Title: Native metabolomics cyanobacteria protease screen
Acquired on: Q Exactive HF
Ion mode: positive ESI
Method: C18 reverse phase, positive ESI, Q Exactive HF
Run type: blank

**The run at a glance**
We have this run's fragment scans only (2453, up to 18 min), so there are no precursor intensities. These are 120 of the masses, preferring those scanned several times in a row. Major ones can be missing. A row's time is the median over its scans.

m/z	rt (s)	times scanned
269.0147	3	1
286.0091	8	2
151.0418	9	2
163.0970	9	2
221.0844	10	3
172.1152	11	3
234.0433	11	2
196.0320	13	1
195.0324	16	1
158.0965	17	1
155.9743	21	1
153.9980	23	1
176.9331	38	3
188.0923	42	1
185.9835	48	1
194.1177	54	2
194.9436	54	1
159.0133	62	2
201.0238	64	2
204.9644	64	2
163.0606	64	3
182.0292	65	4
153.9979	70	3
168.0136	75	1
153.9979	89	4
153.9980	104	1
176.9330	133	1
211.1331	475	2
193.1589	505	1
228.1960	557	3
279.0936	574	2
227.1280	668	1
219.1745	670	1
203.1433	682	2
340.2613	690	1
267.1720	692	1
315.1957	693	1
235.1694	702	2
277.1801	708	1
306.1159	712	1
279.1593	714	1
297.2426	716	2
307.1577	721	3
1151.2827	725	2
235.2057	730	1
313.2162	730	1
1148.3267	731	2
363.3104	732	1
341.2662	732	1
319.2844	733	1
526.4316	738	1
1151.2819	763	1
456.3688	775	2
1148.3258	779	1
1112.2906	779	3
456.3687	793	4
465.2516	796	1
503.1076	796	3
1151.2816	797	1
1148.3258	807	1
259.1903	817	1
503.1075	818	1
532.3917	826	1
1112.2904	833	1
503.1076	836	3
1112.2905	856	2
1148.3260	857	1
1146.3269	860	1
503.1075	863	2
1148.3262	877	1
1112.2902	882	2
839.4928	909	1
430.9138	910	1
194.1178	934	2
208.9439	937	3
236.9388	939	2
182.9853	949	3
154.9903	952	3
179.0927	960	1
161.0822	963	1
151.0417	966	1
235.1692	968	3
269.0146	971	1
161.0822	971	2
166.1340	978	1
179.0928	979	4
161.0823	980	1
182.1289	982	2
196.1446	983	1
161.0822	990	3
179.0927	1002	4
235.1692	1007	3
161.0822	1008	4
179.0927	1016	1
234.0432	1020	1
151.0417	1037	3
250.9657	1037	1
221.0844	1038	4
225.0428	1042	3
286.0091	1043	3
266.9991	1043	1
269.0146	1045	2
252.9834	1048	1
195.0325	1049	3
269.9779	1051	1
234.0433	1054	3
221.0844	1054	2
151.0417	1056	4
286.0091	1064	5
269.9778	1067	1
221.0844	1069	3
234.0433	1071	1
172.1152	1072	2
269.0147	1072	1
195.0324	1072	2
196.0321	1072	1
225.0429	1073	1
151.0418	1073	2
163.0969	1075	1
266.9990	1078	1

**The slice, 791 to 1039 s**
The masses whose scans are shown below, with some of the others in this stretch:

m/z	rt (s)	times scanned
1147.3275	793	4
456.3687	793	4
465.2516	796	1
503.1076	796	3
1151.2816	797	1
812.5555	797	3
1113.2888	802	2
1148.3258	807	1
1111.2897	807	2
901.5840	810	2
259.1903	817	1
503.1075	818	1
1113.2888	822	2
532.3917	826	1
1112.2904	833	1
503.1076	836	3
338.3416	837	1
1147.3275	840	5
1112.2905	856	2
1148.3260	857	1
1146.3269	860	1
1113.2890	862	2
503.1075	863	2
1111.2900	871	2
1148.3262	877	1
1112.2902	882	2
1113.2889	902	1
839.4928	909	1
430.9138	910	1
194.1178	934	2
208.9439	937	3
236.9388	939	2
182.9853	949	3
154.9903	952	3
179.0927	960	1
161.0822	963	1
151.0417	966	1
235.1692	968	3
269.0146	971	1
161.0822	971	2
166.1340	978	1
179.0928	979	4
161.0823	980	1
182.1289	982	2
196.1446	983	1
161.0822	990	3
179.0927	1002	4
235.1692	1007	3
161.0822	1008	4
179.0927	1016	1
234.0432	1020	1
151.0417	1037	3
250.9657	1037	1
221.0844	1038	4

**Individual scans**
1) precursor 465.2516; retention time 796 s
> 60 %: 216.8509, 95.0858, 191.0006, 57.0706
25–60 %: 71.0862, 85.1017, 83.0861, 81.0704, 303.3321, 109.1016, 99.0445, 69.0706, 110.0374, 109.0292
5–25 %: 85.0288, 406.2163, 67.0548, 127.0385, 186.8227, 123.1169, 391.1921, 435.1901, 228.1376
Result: Small ions: 123.1169 C9H15+, 109.1016 C8H13+, 109.0292 C6H5O2+, 99.0445 C5H7O2+, 95.0858 C7H11+, 85.1017 C6H13+, 85.0288 C4H5O2+, 83.0861 C6H11+, 81.0704 C6H9+, 71.0862 C5H11+, 69.0706 C5H9+, 67.0548 C5H7+, 57.0706 C4H9+.

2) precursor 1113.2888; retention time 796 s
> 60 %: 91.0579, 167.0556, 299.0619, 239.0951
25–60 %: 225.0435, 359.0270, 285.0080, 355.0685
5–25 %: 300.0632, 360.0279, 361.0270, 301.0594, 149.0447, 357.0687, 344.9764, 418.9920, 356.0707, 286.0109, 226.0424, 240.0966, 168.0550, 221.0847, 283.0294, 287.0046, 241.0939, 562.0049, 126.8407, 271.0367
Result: Reads as siloxane background ion.

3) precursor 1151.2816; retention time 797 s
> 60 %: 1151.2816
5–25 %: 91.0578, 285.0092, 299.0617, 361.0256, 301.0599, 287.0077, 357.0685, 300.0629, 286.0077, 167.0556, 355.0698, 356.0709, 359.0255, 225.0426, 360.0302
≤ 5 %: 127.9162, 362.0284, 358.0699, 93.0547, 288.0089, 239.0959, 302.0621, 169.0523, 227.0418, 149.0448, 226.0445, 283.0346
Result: Small ions: 149.0448 C5H9O5+, 93.0547 C3H9O3+.

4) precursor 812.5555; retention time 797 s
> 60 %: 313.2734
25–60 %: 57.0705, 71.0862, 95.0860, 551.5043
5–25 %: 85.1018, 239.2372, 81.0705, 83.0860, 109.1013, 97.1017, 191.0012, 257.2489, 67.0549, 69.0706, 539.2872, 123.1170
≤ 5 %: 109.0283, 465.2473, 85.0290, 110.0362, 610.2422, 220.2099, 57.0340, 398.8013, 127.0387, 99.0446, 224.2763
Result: SQDG 16:0_16:0, C41H78O12S, [M+NH4]+; sulfoquinovosyldiacylglycerol by its class-specific fragments.
Assigned peaks:
57.0705: C4H9+
67.0549: C5H7+
69.0706: C5H9+
71.0862: C5H11+
81.0705: C6H9+
83.0860: C6H11+
85.0290: C4H5O2+
85.1018: C6H13+
95.0860: C7H11+
97.1017: C7H13+
109.0283: C6H5O2+
109.1013: C8H13+
123.1170: C9H15+
191.0012: C6H7O5S+
239.2372: C16H31O+
257.2489: C16H33O2+
551.5043: C35H67O4+

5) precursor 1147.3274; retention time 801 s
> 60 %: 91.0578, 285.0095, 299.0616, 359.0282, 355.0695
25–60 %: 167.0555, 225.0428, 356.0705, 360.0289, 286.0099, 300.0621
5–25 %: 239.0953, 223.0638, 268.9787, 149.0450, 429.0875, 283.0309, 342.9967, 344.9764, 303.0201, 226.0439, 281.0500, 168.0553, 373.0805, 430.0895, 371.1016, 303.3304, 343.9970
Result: Reads as siloxane background ion.

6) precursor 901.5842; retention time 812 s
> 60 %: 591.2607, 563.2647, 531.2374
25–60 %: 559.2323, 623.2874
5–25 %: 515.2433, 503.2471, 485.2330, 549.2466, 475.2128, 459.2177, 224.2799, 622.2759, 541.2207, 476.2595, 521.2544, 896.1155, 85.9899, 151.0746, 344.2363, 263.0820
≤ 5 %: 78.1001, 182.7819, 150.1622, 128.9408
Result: Ion C56H77N4O6+, likely [M+H]+ of C56H76N4O6; structure open. Class: Tetrapyrroles and derivatives.
Assigned peaks:
263.0820: C16H11N2O2+
459.2177: C29H31O5+
476.2595: C33H34NO2+
485.2330: C31H33O5+
531.2374: C30H33N3O6+•
591.2607: C35H35N4O5+
623.2874: C36H39N4O6+

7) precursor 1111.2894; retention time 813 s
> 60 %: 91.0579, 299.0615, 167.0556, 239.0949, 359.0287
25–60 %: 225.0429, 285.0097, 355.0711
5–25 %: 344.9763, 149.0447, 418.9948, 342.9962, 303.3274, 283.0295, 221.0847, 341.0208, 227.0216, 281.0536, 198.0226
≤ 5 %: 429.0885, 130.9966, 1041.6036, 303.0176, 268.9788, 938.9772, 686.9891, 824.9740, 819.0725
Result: Reads as siloxane background ion.

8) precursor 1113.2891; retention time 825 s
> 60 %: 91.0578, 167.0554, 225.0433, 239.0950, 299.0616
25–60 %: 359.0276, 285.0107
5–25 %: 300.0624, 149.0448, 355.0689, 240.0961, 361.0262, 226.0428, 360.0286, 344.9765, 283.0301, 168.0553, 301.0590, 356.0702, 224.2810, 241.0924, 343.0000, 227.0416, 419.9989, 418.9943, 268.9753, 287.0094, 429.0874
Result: Reads as siloxane background ion.

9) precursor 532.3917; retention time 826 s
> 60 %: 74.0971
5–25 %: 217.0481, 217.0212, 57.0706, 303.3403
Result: Ion formula probably C32H55NO3P+.
Assigned peaks:
57.0706: C4H9+

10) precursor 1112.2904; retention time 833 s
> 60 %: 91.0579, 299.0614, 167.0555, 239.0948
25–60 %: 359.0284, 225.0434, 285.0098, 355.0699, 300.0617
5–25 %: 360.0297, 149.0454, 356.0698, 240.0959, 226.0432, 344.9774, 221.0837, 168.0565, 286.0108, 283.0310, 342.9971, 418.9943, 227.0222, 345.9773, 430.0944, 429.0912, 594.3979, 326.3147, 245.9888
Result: Reads as siloxane background ion.

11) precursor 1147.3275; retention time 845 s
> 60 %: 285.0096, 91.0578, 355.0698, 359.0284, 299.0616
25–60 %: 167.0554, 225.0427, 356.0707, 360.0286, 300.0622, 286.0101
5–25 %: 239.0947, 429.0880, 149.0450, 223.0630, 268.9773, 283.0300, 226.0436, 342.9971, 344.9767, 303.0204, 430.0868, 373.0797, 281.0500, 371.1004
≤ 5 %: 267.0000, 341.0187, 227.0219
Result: Reads as siloxane background ion.

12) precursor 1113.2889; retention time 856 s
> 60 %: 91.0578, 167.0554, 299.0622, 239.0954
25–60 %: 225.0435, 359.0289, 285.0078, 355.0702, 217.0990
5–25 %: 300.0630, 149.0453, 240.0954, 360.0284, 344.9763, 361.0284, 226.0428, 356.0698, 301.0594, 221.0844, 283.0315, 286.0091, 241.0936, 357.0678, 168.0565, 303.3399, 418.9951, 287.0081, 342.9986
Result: Reads as siloxane background ion.

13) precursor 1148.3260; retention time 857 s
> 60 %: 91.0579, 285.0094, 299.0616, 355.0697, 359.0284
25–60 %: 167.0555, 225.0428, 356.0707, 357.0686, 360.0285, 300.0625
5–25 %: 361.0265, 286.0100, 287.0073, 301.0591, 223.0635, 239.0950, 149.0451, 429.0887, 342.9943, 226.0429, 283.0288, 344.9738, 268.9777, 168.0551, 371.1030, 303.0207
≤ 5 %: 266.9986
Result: Reads as siloxane background ion.

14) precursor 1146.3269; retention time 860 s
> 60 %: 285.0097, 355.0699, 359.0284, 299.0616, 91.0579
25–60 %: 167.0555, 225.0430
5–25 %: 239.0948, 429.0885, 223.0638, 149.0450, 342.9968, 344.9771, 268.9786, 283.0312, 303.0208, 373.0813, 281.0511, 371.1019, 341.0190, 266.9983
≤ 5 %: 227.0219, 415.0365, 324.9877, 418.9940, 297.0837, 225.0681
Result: Reads as siloxane background ion.

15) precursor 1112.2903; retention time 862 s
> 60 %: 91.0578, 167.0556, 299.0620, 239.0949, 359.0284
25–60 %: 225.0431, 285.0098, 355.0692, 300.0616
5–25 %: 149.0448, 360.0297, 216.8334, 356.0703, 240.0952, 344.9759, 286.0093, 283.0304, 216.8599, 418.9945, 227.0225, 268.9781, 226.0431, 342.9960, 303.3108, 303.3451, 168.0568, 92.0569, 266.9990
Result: Reads as siloxane background ion.

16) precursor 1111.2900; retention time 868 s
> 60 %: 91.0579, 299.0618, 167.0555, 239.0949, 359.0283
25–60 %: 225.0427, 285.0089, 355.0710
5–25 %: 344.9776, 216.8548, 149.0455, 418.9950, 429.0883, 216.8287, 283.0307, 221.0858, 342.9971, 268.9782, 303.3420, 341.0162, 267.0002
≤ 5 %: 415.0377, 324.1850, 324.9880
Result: Reads as siloxane background ion.

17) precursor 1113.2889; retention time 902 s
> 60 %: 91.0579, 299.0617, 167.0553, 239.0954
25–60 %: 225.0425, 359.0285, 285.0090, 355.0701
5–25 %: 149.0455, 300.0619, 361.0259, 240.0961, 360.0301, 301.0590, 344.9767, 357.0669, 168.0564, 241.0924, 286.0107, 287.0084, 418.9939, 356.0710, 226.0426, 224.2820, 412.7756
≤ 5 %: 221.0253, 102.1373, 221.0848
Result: Reads as siloxane background ion.

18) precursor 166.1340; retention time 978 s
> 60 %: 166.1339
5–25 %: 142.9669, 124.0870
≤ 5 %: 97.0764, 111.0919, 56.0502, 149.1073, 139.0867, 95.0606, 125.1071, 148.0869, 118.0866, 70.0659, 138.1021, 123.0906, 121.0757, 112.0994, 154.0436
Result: Ion C9H16N3+, likely [M+H]+ of C9H15N3; structure open.
Assigned peaks:
56.0502: C3H6N+ loss of C6H10N2
70.0659: C4H8N+ loss of C5H8N2
95.0606: C5H7N2+ loss of C4H9N
97.0764: C5H9N2+ loss of C4H7N
111.0919: C6H11N2+ loss of C3H5N
121.0757: C7H9N2+ loss of C2H7N
124.0870: C6H10N3+ loss of C3H6
125.1071: C7H13N2+ loss of C2H3N
138.1021: C7H12N3+ loss of C2H4
149.1073: C9H13N2+ loss of NH3
166.1339: C9H16N3+ precursor
Ranked candidates for C9H15N3 [M+H]+:
tetrydamine, CNc1c2c(nn1C)CCCC2: 48%
not listed: 52%

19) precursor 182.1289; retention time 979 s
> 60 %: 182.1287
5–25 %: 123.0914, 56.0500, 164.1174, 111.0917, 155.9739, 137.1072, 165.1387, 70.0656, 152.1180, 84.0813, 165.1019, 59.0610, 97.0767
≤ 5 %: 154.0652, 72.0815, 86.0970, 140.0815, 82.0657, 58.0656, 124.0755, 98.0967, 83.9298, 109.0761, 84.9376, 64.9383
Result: Ion formula C9H16N3O+; adduct and structure open.
Assigned peaks:
56.0500: C3H6N+ loss of C6H10N2O
58.0656: C3H8N+ loss of C6H8N2O
59.0610: C2H7N2+ loss of C7H9NO
70.0656: C4H8N+ loss of C5H8N2O
72.0815: C4H10N+ loss of C5H6N2O
82.0657: C5H8N+ loss of C4H8N2O
84.0813: C5H10N+ loss of C4H6N2O
86.0970: C5H12N+ loss of C4H4N2O
97.0767: C5H9N2+ loss of C4H7NO
98.0967: C6H12N+ loss of C3H4N2O
109.0761: C6H9N2+ loss of C3H7NO
111.0917: C6H11N2+ loss of C3H5NO
123.0914: C7H11N2+ loss of C2H5NO
124.0755: C7H10NO+ loss of C2H6N2
137.1072: C8H13N2+ loss of CH3NO
140.0815: C6H10N3O+ loss of C3H6
152.1180: C8H14N3+ loss of CH2O
165.1019: C9H13N2O+ loss of NH3
182.1287: C9H16N3O+ precursor

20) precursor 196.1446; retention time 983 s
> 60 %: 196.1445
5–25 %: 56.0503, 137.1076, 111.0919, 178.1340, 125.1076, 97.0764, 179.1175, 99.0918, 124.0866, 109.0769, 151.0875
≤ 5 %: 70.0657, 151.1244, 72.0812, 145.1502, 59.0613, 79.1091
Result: Ion formula C10H18N3O+; adduct and structure open.
Assigned peaks:
56.0503: C3H6N+ loss of C7H12N2O
59.0613: C2H7N2+ loss of C8H11NO
70.0657: C4H8N+ loss of C6H10N2O
72.0812: C4H10N+ loss of C6H8N2O
97.0764: C5H9N2+ loss of C5H9NO
99.0918: C5H11N2+ loss of C5H7NO
109.0769: C6H9N2+ loss of C4H9NO
111.0919: C6H11N2+ loss of C4H7NO
124.0866: C6H10N3+ loss of C4H8O
125.1076: C7H13N2+ loss of C3H5NO
137.1076: C8H13N2+ loss of C2H5NO
151.0875: C8H11N2O+ loss of C2H7N
151.1244: C9H15N2+ loss of CH3NO
178.1340: C10H16N3+ loss of H2O
179.1175: C10H15N2O+ loss of NH3
196.1445: C10H18N3O+ precursor

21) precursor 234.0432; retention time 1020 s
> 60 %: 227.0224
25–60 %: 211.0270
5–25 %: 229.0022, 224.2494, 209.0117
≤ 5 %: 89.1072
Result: Probably not a sample metabolite as such: calcium adduct ion, CaC10H12NO3+.

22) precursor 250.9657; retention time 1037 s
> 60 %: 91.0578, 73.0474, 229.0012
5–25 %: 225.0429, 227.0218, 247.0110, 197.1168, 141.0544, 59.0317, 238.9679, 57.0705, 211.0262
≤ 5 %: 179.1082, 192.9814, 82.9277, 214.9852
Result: Reads as metal adduct ion.

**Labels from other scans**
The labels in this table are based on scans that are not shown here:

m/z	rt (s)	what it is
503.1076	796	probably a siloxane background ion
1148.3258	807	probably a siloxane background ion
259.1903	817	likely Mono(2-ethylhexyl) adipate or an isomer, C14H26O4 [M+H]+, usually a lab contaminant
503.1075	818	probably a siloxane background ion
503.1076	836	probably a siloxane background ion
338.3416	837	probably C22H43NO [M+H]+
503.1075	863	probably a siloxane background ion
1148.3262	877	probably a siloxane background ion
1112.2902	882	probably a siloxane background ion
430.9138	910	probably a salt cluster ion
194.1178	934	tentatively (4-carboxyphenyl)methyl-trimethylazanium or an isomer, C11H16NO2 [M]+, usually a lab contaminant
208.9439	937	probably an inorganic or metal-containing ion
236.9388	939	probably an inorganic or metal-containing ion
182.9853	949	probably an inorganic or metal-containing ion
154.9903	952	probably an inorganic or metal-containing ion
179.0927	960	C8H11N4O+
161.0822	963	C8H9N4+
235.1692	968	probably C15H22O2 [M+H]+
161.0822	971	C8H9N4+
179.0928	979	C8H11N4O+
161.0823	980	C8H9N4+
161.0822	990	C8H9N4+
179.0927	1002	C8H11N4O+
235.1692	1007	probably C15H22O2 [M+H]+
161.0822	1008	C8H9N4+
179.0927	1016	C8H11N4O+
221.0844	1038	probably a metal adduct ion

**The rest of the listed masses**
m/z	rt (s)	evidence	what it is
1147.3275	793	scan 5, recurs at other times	probably a siloxane background ion (perhaps background, or a peak's tail)
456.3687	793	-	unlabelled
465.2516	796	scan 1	unlabelled
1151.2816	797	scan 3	unlabelled
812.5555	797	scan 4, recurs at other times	SQDG 16:0_16:0, C41H78O12S [M+NH4]+ (perhaps background, or a peak's tail)
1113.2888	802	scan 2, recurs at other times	probably a siloxane background ion (perhaps background, or a peak's tail)
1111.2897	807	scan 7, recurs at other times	probably a siloxane background ion (perhaps background, or a peak's tail)
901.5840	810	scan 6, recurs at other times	probably C56H76N4O6 [M+H]+ (perhaps background, or a peak's tail)
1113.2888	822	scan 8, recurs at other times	probably a siloxane background ion (perhaps background, or a peak's tail)
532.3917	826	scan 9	tentatively C32H55NO3P+
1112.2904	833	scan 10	probably a siloxane background ion
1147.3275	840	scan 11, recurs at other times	probably a siloxane background ion (perhaps background, or a peak's tail)
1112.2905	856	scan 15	probably a siloxane background ion
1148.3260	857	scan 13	probably a siloxane background ion
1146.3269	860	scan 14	probably a siloxane background ion
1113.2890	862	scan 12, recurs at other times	probably a siloxane background ion (perhaps background, or a peak's tail)
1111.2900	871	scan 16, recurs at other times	probably a siloxane background ion (perhaps background, or a peak's tail)
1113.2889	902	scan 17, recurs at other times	probably a siloxane background ion (perhaps background, or a peak's tail)
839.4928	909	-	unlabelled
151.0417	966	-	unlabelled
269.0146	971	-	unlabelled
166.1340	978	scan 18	probably C9H15N3 [M+H]+
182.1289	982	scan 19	C9H16N3O+
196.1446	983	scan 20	C10H18N3O+
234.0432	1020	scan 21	probably a calcium adduct ion
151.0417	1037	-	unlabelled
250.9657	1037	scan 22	probably a metal adduct ion